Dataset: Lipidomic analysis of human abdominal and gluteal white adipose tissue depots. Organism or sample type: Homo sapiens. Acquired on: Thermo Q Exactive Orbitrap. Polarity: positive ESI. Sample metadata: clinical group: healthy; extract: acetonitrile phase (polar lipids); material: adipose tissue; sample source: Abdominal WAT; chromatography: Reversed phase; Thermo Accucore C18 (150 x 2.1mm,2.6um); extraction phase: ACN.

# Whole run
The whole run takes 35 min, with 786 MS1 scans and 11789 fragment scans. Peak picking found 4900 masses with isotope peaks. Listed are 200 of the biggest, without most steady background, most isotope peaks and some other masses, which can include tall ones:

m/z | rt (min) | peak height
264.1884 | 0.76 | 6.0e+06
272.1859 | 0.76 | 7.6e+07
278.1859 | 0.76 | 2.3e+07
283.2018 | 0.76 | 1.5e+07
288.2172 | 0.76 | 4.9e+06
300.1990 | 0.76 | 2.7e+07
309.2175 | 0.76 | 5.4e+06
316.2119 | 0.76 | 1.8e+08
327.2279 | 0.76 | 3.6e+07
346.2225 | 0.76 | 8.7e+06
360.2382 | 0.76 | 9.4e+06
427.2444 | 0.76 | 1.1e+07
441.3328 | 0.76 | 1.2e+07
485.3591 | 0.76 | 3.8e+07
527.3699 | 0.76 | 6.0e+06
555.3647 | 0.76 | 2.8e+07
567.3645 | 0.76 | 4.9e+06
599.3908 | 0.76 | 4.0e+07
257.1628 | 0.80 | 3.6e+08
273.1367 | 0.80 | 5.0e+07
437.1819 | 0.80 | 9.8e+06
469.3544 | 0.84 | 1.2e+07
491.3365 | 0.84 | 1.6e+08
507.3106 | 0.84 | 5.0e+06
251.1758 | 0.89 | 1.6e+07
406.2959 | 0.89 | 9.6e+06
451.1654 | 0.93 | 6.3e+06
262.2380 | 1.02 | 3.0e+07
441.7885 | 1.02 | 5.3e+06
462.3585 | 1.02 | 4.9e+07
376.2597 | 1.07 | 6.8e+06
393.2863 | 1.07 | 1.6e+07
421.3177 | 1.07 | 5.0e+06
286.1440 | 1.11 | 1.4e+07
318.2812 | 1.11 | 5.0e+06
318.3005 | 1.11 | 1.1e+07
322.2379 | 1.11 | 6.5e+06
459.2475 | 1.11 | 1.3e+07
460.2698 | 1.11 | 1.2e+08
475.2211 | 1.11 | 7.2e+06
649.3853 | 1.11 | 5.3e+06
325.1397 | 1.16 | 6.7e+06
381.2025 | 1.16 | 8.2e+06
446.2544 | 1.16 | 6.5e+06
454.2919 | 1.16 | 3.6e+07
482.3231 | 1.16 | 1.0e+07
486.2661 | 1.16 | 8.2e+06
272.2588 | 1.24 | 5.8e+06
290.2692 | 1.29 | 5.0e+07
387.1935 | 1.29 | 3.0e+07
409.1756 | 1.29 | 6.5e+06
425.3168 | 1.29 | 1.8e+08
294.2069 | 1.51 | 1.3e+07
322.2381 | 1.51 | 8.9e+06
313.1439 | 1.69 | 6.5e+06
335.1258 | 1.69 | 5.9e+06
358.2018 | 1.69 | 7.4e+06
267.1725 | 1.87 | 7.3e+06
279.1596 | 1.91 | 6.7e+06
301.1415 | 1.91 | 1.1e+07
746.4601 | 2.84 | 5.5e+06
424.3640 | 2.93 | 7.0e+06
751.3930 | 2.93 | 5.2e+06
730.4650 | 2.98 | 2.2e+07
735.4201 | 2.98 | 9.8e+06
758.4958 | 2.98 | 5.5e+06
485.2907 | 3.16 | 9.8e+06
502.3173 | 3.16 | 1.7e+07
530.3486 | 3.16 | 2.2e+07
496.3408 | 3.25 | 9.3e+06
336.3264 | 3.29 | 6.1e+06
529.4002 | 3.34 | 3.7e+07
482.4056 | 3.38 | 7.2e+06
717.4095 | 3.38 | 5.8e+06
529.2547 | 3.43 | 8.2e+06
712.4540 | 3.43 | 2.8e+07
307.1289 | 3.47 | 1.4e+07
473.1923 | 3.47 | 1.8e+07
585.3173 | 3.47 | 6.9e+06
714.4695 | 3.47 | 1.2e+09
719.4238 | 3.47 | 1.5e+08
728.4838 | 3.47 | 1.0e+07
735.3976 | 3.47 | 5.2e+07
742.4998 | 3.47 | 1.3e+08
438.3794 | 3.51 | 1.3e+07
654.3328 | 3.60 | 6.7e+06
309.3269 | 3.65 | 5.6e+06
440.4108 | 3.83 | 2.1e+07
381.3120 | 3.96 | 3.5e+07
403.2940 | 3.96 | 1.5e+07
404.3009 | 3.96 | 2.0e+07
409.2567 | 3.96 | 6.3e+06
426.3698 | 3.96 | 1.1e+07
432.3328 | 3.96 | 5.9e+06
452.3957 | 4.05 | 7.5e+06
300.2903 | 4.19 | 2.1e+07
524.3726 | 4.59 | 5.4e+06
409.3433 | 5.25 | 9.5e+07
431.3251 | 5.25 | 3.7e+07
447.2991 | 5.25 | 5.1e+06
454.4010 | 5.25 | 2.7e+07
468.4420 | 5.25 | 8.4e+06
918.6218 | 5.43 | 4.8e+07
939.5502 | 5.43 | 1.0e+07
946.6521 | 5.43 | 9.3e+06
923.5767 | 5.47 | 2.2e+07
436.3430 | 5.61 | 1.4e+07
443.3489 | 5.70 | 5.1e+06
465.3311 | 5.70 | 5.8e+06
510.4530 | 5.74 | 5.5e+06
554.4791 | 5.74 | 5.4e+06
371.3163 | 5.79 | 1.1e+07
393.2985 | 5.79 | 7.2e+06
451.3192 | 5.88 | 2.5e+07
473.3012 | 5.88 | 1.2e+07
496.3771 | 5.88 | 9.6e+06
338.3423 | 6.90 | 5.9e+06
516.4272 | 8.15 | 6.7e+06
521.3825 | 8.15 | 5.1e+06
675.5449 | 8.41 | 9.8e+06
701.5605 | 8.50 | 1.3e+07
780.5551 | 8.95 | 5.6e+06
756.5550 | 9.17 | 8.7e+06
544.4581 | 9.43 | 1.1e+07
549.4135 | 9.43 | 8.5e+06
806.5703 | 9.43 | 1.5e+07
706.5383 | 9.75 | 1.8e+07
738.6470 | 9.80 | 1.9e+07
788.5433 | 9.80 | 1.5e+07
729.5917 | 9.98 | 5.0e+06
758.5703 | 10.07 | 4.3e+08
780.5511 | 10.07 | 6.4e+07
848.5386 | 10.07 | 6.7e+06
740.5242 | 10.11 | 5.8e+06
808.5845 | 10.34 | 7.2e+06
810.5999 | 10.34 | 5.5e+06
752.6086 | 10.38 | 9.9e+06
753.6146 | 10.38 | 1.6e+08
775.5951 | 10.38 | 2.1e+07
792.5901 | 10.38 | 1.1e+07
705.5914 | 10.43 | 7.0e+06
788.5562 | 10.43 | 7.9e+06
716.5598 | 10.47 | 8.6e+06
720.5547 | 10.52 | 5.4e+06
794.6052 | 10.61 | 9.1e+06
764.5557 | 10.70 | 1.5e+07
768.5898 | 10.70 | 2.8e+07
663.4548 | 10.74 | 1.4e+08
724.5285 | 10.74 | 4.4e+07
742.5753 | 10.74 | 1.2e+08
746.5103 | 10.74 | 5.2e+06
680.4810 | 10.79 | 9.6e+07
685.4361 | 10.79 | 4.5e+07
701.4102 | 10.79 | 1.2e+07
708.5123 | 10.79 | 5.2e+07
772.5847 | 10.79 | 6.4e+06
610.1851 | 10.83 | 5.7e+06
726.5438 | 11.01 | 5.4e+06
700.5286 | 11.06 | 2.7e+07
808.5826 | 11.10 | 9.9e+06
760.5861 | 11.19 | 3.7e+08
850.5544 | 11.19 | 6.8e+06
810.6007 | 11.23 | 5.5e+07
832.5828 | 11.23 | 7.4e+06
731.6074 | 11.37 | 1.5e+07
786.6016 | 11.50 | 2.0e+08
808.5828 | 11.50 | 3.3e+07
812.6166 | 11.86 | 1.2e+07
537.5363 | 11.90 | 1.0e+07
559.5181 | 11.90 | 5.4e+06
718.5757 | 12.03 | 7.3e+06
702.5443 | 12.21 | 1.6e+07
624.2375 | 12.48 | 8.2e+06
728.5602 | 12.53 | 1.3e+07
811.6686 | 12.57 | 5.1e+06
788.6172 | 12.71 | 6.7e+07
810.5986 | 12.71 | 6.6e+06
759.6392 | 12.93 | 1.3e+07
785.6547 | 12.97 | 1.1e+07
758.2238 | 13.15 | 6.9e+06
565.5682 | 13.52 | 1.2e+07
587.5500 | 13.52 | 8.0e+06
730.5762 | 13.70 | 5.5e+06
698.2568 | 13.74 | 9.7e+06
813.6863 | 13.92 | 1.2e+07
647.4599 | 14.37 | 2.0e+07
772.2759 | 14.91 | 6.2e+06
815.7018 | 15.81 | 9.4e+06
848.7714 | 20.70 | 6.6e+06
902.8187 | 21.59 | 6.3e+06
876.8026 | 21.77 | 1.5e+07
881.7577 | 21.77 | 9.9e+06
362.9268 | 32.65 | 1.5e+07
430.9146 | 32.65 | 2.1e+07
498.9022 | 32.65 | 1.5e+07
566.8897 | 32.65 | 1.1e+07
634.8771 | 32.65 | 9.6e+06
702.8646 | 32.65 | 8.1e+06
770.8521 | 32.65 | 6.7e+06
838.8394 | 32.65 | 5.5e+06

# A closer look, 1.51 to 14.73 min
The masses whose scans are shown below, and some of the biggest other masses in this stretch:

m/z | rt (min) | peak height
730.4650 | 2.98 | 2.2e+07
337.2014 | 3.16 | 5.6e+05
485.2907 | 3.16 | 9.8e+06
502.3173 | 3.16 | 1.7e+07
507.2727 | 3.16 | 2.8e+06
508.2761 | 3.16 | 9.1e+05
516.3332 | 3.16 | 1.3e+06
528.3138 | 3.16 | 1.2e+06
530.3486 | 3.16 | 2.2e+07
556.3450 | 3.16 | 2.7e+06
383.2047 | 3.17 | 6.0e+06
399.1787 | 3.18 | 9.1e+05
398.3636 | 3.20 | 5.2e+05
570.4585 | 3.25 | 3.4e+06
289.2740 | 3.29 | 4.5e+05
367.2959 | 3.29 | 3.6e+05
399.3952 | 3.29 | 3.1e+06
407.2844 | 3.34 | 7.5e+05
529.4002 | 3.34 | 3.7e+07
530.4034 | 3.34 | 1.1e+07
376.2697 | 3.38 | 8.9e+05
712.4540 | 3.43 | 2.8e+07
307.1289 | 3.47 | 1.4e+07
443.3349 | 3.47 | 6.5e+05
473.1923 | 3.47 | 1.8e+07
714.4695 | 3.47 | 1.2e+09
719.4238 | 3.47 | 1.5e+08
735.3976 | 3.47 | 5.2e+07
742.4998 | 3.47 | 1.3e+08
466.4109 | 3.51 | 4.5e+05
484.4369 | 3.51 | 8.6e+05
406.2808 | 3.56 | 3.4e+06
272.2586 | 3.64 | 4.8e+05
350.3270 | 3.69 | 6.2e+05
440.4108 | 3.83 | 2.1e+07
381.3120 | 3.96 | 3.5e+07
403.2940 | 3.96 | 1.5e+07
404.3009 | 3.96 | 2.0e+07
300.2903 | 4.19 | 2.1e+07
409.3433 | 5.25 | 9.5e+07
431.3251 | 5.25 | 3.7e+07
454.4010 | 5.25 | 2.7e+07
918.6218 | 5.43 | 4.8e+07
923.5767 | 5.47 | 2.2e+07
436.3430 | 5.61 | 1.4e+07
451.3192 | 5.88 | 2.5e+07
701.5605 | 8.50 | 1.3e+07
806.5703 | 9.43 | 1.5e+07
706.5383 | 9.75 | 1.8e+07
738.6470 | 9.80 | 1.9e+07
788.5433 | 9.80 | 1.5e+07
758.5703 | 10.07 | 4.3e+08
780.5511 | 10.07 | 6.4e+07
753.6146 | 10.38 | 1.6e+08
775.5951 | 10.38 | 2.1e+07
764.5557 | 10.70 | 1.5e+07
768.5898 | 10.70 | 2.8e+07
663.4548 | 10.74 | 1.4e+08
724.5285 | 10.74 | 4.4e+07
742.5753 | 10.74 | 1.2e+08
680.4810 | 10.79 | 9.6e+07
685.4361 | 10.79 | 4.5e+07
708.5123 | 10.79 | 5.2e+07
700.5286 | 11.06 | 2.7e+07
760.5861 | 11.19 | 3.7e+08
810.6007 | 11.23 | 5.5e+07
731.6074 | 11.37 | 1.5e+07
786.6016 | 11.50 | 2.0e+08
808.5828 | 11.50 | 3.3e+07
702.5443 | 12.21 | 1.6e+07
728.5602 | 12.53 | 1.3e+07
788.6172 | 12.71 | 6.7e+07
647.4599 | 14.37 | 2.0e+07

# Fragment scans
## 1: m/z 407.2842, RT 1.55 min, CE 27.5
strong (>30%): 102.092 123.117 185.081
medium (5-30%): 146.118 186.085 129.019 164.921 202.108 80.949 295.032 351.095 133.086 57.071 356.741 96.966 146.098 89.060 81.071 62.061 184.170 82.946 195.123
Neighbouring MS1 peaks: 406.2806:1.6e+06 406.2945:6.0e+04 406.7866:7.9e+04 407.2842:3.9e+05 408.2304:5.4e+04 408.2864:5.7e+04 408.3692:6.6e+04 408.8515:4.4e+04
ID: Ion formula C20H40NO7+; adduct and structure open. (p = 0.97) Likely class: Carboxylic acids and derivatives. What was isolated is the M+1 isotope of that ion.

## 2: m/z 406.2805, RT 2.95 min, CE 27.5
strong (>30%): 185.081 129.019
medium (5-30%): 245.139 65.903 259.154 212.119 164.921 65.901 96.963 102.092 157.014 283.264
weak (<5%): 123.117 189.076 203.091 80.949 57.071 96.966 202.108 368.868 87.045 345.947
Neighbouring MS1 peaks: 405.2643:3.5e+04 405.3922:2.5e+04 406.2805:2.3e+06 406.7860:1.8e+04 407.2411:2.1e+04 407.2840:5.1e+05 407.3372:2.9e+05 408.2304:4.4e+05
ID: Tentatively CCCCCCOC(=O)C(O)(CC(=O)OCCCC)CC(=O)OCCCC or a related isomer (C20H36O7, [M+NH4]+). (p = 0.52). Likely class: Carboxylic acids and derivatives.
Possible structures for C20H36O7 [M+NH4]+ (probability): CCCCCCOC(=O)C(O)(CC(=O)OCCCC)CC(=O)OCCCC, p=41%; CCCCCCOC(=O)CC(O)(CC(=O)OCCCC)C(=O)OCCCC (in silico), p=7%; other, p=52%
Assigned peaks: 123.117 = C9H15+; 129.019 = C5H5O4+; 157.014 = C6H5O5+; 185.081 = C9H13O4+; 245.139 = C12H21O5+ (loss of C8H19NO2); 259.154 = C13H23O5+ (loss of C7H17NO2); 283.264 = C18H35O2+ (loss of C2H5NO5)

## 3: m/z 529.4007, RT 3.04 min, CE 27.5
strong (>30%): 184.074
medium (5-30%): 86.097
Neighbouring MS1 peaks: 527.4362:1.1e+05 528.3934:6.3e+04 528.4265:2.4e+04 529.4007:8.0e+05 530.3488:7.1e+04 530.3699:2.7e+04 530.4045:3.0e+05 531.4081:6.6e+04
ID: Small ions: 86.097 C5H12N+. Formula candidates: C32H53N2O4+ 0.80.

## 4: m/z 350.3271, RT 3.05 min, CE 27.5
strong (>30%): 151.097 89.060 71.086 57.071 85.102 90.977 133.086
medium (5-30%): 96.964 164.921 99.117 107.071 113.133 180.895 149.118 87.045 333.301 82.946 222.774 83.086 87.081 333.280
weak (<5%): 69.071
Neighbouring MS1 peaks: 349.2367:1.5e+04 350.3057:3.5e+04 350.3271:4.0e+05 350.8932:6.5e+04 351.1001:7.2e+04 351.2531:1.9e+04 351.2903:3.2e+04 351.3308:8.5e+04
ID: Ion C19H44NO4+, likely [M+NH4]+ of C19H40O4; structure open. (p = 0.89). Likely class: Organooxygen compounds.
Possible structures for C19H40O4 [M+NH4]+ (probability): 2-[2-(2-tridecoxyethoxy)ethoxy]ethanol, CCCCCCCCCCCCCOCCOCCOCCO, p=49%; 2-[2-(2-tridecan-2-yloxyethoxy)ethoxy]ethanol, CCCCCCCCCCCC(C)OCCOCCOCCO, p=5%; other, p=46%
Assigned peaks: 57.071 = C4H9+; 69.071 = C5H9+; 71.086 = C5H11+; 83.086 = C6H11+; 85.102 = C6H13+; 87.045 = C4H7O2+; 87.081 = C5H11O+; 99.117 = C7H15+; 107.071 = C4H11O3+; 113.133 = C8H17+; 149.118 = C7H17O3+; 151.097 = C6H15O4+ (loss of C13H29N); 333.301 = C19H41O4+ (loss of NH3)

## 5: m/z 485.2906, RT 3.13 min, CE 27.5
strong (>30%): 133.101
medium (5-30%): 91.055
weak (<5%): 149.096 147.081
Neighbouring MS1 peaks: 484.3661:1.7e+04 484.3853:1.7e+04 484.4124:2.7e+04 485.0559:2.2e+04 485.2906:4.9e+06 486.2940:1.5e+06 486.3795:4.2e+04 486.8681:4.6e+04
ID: C29H40O6, [M+H]+: CCCc1ccc(C2OC(C(O)CO)C3OC(c4ccc(CCC)cc4)OC(CCC)C3O2)cc1 or an isomer (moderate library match). Belongs to Benzenoids > Benzene and substituted derivatives.
Assigned peaks: 91.055 = C7H7+; 133.101 = C10H13+; 147.081 = C10H11O+; 149.096 = C10H13O+

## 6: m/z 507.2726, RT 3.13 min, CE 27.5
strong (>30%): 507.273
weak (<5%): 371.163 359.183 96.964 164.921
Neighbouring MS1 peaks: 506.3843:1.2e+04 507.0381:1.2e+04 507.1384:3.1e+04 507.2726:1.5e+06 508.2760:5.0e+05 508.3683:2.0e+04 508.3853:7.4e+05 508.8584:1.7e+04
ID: Comes out with scan 5, and together they fit one molecule, C29H40O6, as [M+H]+ there and [M+Na]+ here. So this ion is probably C29H40NaO6+.

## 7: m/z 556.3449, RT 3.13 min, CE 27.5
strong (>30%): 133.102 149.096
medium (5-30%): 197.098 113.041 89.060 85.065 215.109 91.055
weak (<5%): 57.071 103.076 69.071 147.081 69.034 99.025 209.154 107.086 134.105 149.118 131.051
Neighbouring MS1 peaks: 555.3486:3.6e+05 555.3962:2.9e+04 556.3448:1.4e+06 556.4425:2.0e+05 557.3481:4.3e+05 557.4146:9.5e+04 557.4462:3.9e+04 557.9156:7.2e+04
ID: Small ions: 149.096 C10H13O+, 133.102 C10H13+, 91.055 C7H7+, 89.060 C4H9O2+, 85.065 C5H9O+.

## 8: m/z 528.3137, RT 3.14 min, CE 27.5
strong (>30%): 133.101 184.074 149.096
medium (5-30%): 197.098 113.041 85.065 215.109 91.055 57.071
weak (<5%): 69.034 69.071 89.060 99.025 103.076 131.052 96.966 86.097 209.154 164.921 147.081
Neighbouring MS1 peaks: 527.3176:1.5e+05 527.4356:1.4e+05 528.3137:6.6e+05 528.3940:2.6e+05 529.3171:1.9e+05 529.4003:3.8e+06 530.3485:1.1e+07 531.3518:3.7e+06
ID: Small ions: 149.096 C10H13O+, 133.101 C10H13+, 91.055 C7H7+, 85.065 C5H9O+.

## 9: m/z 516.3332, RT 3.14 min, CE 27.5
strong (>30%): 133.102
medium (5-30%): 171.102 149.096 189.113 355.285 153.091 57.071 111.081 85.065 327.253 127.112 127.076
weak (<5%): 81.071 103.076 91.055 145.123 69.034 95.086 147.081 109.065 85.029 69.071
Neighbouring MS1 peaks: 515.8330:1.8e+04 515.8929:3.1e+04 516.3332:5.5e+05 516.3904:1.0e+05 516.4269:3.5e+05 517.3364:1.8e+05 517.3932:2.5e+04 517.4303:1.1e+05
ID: Ion formula probably C30H46NO6+. (p = 0.52).
Assigned peaks: 57.071 = C4H9+; 81.071 = C6H9+; 85.065 = C5H9O+; 91.055 = C7H7+; 103.076 = C5H11O2+; 111.081 = C7H11O+; 127.076 = C7H11O2+; 127.112 = C8H15O+; 133.102 = C10H13+; 145.123 = C8H17O2+; 149.096 = C10H13O+; 153.091 = C9H13O2+; 171.102 = C9H15O3+; 189.113 = C9H17O4+; 327.253 = C19H35O4+ (loss of C11H11NO2); 355.285 = C21H39O4+ (loss of C9H7NO2)

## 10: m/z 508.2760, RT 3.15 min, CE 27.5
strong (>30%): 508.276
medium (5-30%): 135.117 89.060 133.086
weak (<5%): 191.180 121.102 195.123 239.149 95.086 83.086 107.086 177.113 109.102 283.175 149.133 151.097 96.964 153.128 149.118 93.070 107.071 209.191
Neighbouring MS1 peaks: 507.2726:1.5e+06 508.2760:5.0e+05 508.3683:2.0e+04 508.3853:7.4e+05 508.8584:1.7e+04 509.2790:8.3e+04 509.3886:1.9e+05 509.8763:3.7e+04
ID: Ion formula probably C23H42NO11+. This spectrum alone may not be enough to confirm it. (p = 0.78) The spectrum may be mixed.
Assigned peaks: 83.086 = C6H11+; 89.060 = C4H9O2+; 93.070 = C7H9+; 95.086 = C7H11+; 107.071 = C4H11O3+; 107.086 = C8H11+; 109.102 = C8H13+; 121.102 = C9H13+; 133.086 = C6H13O3+; 135.117 = C10H15+; 149.118 = C7H17O3+; 149.133 = C11H17+; 151.097 = C6H15O4+; 153.128 = C10H17O+; 177.113 = C8H17O4+; 191.180 = C14H23+; 195.123 = C8H19O5+; 209.191 = C14H25O+; 239.149 = C10H23O6+; 283.175 = C12H27O7+; 508.276 = C23H42NO11+ precursor

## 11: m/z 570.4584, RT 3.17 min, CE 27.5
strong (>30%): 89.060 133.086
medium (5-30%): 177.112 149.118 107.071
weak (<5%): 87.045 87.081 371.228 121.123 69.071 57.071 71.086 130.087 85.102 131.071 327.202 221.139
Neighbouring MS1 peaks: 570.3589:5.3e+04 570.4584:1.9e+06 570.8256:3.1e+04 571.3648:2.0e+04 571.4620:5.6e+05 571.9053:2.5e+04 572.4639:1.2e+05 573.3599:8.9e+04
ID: Level 3: related to the [M+NH4]+ ion of Polidocanol, CCCCCCCCCCCCOCCOCCOCCOCCOCCOCCOCCOCCOCCO, with -CH2O (-30.0106 Da). Likely C29H60O9, observed as [M+NH4]+. The link is tentative.
Assigned peaks: 57.071 = C4H9+; 69.071 = C5H9+; 71.086 = C5H11+; 85.102 = C6H13+; 87.045 = C4H7O2+; 87.081 = C5H11O+; 89.060 = C4H9O2+; 107.071 = C4H11O3+; 131.071 = C6H11O3+; 133.086 = C6H13O3+; 149.118 = C7H17O3+; 177.112 = C8H17O4+; 221.139 = C10H21O5+; 327.202 = C14H31O8+

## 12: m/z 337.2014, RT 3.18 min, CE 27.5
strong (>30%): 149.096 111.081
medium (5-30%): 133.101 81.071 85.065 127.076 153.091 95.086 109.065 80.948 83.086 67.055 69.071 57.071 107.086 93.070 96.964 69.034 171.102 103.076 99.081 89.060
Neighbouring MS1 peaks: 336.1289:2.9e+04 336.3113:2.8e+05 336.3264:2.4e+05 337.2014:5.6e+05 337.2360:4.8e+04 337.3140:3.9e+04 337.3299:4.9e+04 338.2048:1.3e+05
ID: Ion C19H29O5+, likely [M+H]+ of C19H28O5; structure open. (p = 0.90).
Assigned peaks: 57.071 = C4H9+; 67.055 = C5H7+; 69.034 = C4H5O+; 69.071 = C5H9+; 81.071 = C6H9+; 83.086 = C6H11+; 85.065 = C5H9O+; 93.070 = C7H9+; 95.086 = C7H11+; 99.081 = C6H11O+; 103.076 = C5H11O2+; 107.086 = C8H11+; 109.065 = C7H9O+; 111.081 = C7H11O+; 127.076 = C7H11O2+; 133.101 = C10H13+; 149.096 = C10H13O+ (loss of C9H16O4); 153.091 = C9H13O2+ (loss of C10H16O3); 171.102 = C9H15O3+ (loss of C10H14O2)

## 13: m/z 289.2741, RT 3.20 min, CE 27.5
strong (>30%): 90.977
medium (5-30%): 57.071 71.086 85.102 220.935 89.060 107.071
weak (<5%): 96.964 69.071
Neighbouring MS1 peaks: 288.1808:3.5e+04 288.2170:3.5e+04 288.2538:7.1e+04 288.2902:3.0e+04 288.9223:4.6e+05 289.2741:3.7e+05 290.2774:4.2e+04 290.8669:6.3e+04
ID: Ion C17H37O3+, likely [M+H]+ of C17H36O3; structure open. Much of the strong signal is not assigned to this ion. The spectrum may be mixed.

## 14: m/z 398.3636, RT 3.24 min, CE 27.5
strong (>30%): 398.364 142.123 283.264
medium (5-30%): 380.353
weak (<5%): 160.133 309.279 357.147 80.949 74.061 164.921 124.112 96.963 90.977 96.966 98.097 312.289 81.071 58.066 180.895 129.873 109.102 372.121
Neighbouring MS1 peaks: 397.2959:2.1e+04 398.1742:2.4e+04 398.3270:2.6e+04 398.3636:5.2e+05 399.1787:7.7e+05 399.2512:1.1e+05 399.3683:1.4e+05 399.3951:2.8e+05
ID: Ion C24H48NO3+, likely [M+H]+ of C24H47NO3; structure open. (p = 0.84).
Assigned peaks: 74.061 = C3H8NO+; 81.071 = C6H9+; 98.097 = C6H12N+; 124.112 = C8H14N+; 142.123 = C8H16NO+; 160.133 = C8H18NO2+; 283.264 = C18H35O2+ (loss of C6H13NO); 380.353 = C24H46NO2+ (loss of H2O); 398.364 = C24H48NO3+ precursor

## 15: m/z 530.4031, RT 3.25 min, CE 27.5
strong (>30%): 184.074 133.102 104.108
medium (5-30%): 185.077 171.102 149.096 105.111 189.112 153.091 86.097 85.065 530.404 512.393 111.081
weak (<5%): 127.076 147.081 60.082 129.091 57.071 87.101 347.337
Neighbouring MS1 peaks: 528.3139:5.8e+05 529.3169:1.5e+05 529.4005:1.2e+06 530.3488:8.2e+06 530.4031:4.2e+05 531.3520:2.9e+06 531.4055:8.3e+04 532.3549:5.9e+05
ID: Small ions: 171.102 C9H15O3+, 149.096 C10H13O+, 133.102 C10H13+, 111.081 C7H11O+, 104.108 C5H14NO+, 86.097 C5H12N+, 85.065 C5H9O+. Commonly read as 104.108 (choline), though other structures fit. Formula candidates: C27H57NNaO7+ 0.25. The spectrum may be mixed.

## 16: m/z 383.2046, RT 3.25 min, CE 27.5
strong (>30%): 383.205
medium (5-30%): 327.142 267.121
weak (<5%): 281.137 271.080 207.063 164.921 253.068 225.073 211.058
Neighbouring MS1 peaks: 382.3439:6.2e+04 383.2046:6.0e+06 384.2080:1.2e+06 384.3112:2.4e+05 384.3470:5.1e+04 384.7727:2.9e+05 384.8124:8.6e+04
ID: Likely Tributyl citrate, CCCCOC(=O)CC(O)(CC(=O)OCCCC)C(=O)OCCCC (C18H32O7, [M+Na]+). (p = 0.88). Likely class: Carboxylic acids and derivatives.
Possible structures for C18H32O7 [M+Na]+ (probability): Tributyl citrate, CCCCOC(=O)CC(O)(CC(=O)OCCCC)C(=O)OCCCC, p=88%; tris(2-methylpropyl) 2-hydroxypropane-1,2,3-tricarboxylate, CC(C)COC(=O)CC(O)(CC(=O)OCC(C)C)C(=O)OCC(C)C, p=6%; other, p=6%
Assigned peaks: 207.063 = C9H12NaO4+ (loss of C9H20O3); 225.073 = C9H14NaO5+ (loss of C9H18O2); 267.121 = C12H20NaO5+ (loss of C6H12O2); 271.080 = C10H16NaO7+ (loss of C8H16); 281.137 = C13H22NaO5+ (loss of C5H10O2); 327.142 = C14H24NaO7+ (loss of C4H8); 383.205 = C18H32NaO7+ precursor

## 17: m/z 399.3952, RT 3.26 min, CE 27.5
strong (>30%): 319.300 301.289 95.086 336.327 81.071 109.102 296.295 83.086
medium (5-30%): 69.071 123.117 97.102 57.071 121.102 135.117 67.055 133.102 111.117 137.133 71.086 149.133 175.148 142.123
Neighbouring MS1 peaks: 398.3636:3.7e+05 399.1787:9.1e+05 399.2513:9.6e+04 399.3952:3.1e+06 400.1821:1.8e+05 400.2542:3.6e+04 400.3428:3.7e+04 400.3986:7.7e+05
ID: Formula candidates: C24H51N2O2+ 0.71. Top candidate: [M+H]+ of C24H50N2O2. Assuming C24H51N2O2+: assigned ions: 336.327 C22H42NO+, 296.295 C19H38NO+, 175.148 C13H19+, 149.133 C11H17+, 142.123 C8H16NO+, 137.133 C10H17+, 135.117 C10H15+, 133.102 C10H13+, 123.117 C9H15+, 121.102 C9H13+, 111.117 C8H15+, 109.102 C8H13+, 97.102 C7H13+, 95.086 C7H11+, 83.086 C6H11+, 81.071 C6H9+, 71.086 C5H11+, 69.071 C5H9+, 67.055 C5H7+, 57.071 C4H9+.

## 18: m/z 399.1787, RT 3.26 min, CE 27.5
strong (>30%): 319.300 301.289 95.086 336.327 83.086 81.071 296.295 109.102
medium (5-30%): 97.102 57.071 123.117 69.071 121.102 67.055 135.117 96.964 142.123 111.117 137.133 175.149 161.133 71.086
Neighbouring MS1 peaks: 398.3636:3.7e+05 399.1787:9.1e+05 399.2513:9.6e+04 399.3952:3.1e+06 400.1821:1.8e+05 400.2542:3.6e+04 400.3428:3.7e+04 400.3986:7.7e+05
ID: Ion formula C18H32KO7+; adduct and structure open. (p = 0.96) Likely class: Carboxylic acids and derivatives. This ion alone may not settle the call. The spectrum may be mixed.
Assigned peaks: 57.071 = C4H9+; 67.055 = C5H7+; 69.071 = C5H9+; 71.086 = C5H11+; 81.071 = C6H9+; 83.086 = C6H11+; 95.086 = C7H11+; 97.102 = C7H13+; 109.102 = C8H13+; 111.117 = C8H15+; 121.102 = C9H13+; 123.117 = C9H15+; 135.117 = C10H15+; 137.133 = C10H17+; 161.133 = C12H17+; 175.149 = C13H19+

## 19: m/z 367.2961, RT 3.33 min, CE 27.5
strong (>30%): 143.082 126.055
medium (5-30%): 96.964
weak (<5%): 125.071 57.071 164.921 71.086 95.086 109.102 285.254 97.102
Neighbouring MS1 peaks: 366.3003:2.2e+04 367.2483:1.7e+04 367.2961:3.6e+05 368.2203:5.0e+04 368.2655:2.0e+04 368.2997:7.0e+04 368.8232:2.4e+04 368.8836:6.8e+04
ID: Ion formula C21H39N2O3+; adduct and structure open. (p = 0.93).
Assigned peaks: 125.071 = C6H9N2O+; 126.055 = C6H8NO2+; 143.082 = C6H11N2O2+

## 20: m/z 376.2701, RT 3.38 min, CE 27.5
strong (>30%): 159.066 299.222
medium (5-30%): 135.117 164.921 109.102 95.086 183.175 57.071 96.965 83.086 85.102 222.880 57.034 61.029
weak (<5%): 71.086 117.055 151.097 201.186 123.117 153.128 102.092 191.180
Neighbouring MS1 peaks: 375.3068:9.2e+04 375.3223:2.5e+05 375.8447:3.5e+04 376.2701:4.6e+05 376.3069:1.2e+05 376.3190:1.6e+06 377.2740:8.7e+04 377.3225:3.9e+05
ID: Ion C19H38NO6+, likely [M+NH4]+ of C19H34O6; structure open. (p = 0.97). Likely class: Glycerolipids.
Assigned peaks: 57.034 = C3H5O+; 57.071 = C4H9+; 61.029 = C2H5O2+; 71.086 = C5H11+; 83.086 = C6H11+; 85.102 = C6H13+; 95.086 = C7H11+; 109.102 = C8H13+; 117.055 = C5H9O3+; 135.117 = C10H15+; 151.097 = C6H15O4+; 159.066 = C7H11O4+; 183.175 = C12H23O+ (loss of C7H15NO5); 201.186 = C12H25O2+ (loss of C7H13NO4); 299.222 = C17H31O4+ (loss of C2H7NO2)

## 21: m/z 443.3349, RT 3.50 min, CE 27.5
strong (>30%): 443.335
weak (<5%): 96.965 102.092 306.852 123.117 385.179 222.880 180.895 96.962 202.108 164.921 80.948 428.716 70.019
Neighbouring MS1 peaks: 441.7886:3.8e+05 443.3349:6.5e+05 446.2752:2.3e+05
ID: Ion formula probably C23H48NaO6+. This ion alone may not settle the call.

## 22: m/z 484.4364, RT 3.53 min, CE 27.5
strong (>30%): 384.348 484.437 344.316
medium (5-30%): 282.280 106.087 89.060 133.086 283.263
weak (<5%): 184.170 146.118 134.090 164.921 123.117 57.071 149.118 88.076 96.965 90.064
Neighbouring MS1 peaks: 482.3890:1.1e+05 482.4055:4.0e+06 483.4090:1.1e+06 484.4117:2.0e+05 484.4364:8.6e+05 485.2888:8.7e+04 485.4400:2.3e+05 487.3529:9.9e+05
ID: Ion formula probably C29H58NO4+. (p = 0.80).
Assigned peaks: 106.087 = C4H12NO2+; 184.170 = C11H22NO+; 282.280 = C18H36NO+; 283.263 = C18H35O2+; 344.316 = C20H42NO3+ (loss of C9H16O); 384.348 = C23H46NO3+ (loss of C6H12O); 484.437 = C29H58NO4+ precursor

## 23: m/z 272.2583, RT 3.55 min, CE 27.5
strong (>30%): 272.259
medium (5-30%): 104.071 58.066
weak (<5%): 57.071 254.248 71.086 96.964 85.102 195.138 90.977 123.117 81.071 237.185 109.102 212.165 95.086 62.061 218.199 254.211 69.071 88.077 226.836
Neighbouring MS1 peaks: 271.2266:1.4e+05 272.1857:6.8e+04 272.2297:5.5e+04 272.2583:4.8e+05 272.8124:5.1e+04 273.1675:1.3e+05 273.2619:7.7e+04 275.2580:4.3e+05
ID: [M+H]+ of C16H33NO2; probably 2-(Dodecyldimethylammonio)acetate, CCCCCCCCCCCC[N+](C)(C)CC(=O)[O-] or a near isomer. (p = 0.72).
Assigned peaks: 57.071 = C4H9+; 58.066 = C3H8N+; 62.061 = C2H8NO+; 71.086 = C5H11+; 81.071 = C6H9+; 85.102 = C6H13+ (loss of C10H21NO2); 95.086 = C7H11+; 104.071 = C4H10NO2+ (loss of C12H24); 109.102 = C8H13+; 123.117 = C9H15+; 254.248 = C16H32NO+ (loss of H2O); 272.259 = C16H34NO2+ precursor

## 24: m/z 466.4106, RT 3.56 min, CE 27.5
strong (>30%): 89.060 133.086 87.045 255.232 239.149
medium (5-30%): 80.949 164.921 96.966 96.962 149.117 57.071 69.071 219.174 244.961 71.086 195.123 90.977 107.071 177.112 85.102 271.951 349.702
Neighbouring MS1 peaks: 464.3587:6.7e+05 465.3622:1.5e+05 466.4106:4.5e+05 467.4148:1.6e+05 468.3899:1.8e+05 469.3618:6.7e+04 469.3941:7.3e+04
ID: Ion formula probably C25H56NO6+. This spectrum alone may not be enough to confirm it. (p = 0.79).
Assigned peaks: 57.071 = C4H9+; 69.071 = C5H9+; 71.086 = C5H11+; 85.102 = C6H13+; 87.045 = C4H7O2+; 107.071 = C4H11O3+; 149.117 = C7H17O3+; 195.123 = C8H19O5+; 239.149 = C10H23O6+; 255.232 = C16H31O2+

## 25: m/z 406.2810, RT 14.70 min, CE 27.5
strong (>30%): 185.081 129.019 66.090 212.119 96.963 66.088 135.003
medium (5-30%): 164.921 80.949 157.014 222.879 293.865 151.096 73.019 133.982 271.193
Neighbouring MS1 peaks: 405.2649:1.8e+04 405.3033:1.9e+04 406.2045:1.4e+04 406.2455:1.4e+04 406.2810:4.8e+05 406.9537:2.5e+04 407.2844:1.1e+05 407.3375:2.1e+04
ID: Ion C20H40NO7+, likely [M+NH4]+ of C20H36O7; structure open. Much of the strong signal is not assigned to this ion.

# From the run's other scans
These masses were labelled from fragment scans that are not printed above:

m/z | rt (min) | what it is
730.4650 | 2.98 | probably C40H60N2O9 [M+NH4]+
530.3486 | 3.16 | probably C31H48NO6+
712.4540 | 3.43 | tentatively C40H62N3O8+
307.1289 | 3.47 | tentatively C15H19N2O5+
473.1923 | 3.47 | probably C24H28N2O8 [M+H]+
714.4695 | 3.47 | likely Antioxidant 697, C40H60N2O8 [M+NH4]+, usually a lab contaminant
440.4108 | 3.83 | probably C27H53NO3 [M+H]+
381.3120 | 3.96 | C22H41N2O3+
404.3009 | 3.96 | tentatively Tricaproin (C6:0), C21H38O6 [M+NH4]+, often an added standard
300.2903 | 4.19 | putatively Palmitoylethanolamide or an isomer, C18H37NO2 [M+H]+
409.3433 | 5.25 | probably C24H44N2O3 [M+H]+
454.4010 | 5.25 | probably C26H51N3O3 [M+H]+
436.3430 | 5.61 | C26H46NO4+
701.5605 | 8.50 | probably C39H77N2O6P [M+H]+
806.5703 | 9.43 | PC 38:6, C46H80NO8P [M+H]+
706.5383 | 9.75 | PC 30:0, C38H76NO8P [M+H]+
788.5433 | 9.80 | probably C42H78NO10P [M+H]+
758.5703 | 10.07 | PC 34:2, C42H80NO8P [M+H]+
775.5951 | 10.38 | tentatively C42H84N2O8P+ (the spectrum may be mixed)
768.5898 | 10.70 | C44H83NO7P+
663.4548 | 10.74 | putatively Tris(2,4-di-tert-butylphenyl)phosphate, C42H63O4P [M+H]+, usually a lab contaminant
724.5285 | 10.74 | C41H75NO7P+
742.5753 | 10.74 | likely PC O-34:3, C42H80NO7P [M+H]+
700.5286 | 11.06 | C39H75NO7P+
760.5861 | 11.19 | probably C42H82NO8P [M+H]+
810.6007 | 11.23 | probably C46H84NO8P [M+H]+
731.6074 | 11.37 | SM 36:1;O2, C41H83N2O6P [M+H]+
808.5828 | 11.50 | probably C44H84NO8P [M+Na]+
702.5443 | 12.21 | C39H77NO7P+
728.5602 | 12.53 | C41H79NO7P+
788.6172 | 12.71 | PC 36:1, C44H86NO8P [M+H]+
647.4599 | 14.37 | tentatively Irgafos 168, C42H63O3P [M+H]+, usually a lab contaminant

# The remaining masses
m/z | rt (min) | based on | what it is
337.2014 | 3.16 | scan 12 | probably C19H28O5 [M+H]+
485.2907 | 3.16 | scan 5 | tentatively CCCc1ccc(C2OC(C(O)CO)C3OC(c4ccc(CCC)cc4)OC(CCC)C3O2)cc1 or an isomer, C29H40O6 [M+H]+
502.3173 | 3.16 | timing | probably [M+NH4]+ of the molecule that gives 485.2907 (C29H40O6)
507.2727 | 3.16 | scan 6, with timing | probably [M+Na]+ of the molecule that gives 485.2907 (C29H40O6)
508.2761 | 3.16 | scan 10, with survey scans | probably an isotope peak of 507.2727, and not the ion that its scan alone suggests
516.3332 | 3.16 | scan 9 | tentatively C30H46NO6+
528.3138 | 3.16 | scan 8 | unlabelled
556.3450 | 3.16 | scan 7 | unlabelled
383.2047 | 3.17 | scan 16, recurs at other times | likely Tributyl citrate, C18H32O7 [M+Na]+, usually a lab contaminant (perhaps background, or a peak's tail)
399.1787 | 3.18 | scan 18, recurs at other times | probably C18H32KO7+ (the spectrum may be mixed) (perhaps background, or a peak's tail)
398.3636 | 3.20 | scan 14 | probably C24H47NO3 [M+H]+
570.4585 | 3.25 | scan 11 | probably C29H60O9 [M+NH4]+, in a PEG-type series, so probably a contaminant
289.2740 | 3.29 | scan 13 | probably C17H36O3 [M+H]+ (the spectrum may be mixed)
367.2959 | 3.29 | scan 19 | C21H39N2O3+
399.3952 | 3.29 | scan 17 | unlabelled
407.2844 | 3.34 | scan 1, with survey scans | probably an isotope peak of 406.2808
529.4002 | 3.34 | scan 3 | unlabelled
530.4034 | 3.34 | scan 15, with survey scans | probably an isotope peak of 529.4002
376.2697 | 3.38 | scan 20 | probably C19H34O6 [M+NH4]+
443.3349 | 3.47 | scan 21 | tentatively C23H48NaO6+
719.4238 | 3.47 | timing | probably [M+Na]+ of the molecule that gives 714.4695 (likely Antioxidant 697), usually a lab contaminant
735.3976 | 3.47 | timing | probably [M+K]+ of the molecule that gives 714.4695 (likely Antioxidant 697), usually a lab contaminant
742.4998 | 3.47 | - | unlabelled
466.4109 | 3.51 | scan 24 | tentatively C25H56NO6+
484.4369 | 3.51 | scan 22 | tentatively C29H58NO4+
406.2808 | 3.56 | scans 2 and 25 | tentatively CCCCCCOC(=O)C(O)(CC(=O)OCCCC)CC(=O)OCCCC or an isomer, C20H36O7 [M+NH4]+, usually a lab contaminant
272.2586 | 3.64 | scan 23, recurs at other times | likely 2-(Dodecyldimethylammonio)acetate or an isomer, C16H33NO2 [M+H]+, usually a lab contaminant (perhaps background, or a peak's tail)
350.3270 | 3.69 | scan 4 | probably C19H40O4 [M+NH4]+, in a PEG-type series, so probably a contaminant
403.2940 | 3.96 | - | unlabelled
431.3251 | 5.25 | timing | probably [M+Na]+ of the molecule that gives 409.3433 (C24H44N2O3)
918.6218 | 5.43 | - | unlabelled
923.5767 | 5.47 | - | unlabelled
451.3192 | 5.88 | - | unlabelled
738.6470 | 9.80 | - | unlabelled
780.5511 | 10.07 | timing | probably [M+Na]+ of the molecule that gives 758.5703 (PC 34:2)
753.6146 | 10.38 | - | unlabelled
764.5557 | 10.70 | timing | probably [M+Na]+ of the molecule that gives 742.5753 (likely PC O-34:3)
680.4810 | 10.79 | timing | probably [M+NH4]+ of the molecule that gives 663.4548 (putatively Tris(2,4-di-tert-butylphenyl)phosphate), usually a lab contaminant
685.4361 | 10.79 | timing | probably [M+Na]+ of the molecule that gives 663.4548 (putatively Tris(2,4-di-tert-butylphenyl)phosphate), usually a lab contaminant
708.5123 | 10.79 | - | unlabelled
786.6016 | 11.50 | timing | probably [M+H]+ of the molecule that gives 808.5828 (C44H84NO8P)

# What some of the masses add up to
- At 3.16 min, 3 masses probably come from one molecule, tentatively CCCc1ccc(C2OC(C(O)CO)C3OC(c4ccc(CCC)cc4)OC(CCC)C3O2)cc1 or an isomer (C29H40O6): 485.2907 [M+H]+, 507.2727 [M+Na]+ and 502.3173 [M+NH4]+.
- At 3.47 min, 3 masses probably come from one molecule, likely Antioxidant 697 (C40H60N2O8), usually a lab contaminant: 714.4695 [M+NH4]+, 719.4238 [M+Na]+ and 735.3976 [M+K]+.
- At 5.25 min, 2 masses probably come from one molecule, C24H44N2O3: 409.3433 [M+H]+ and 431.3251 [M+Na]+.
- At 10.07 min, 2 masses probably come from one molecule, PC 34:2 (C42H80NO8P): 758.5703 [M+H]+ and 780.5511 [M+Na]+.
- At 10.74 min, 3 masses probably come from one molecule, putatively Tris(2,4-di-tert-butylphenyl)phosphate (C42H63O4P), usually a lab contaminant: 663.4548 [M+H]+, 685.4361 [M+Na]+ and 680.4810 [M+NH4]+.
- At 10.74 min, 2 masses probably come from one molecule, likely PC O-34:3 (C42H80NO7P): 742.5753 [M+H]+ and 764.5557 [M+Na]+.
- At 11.50 min, 2 masses probably come from one molecule, C44H84NO8P: 808.5828 [M+Na]+ and 786.6016 [M+H]+.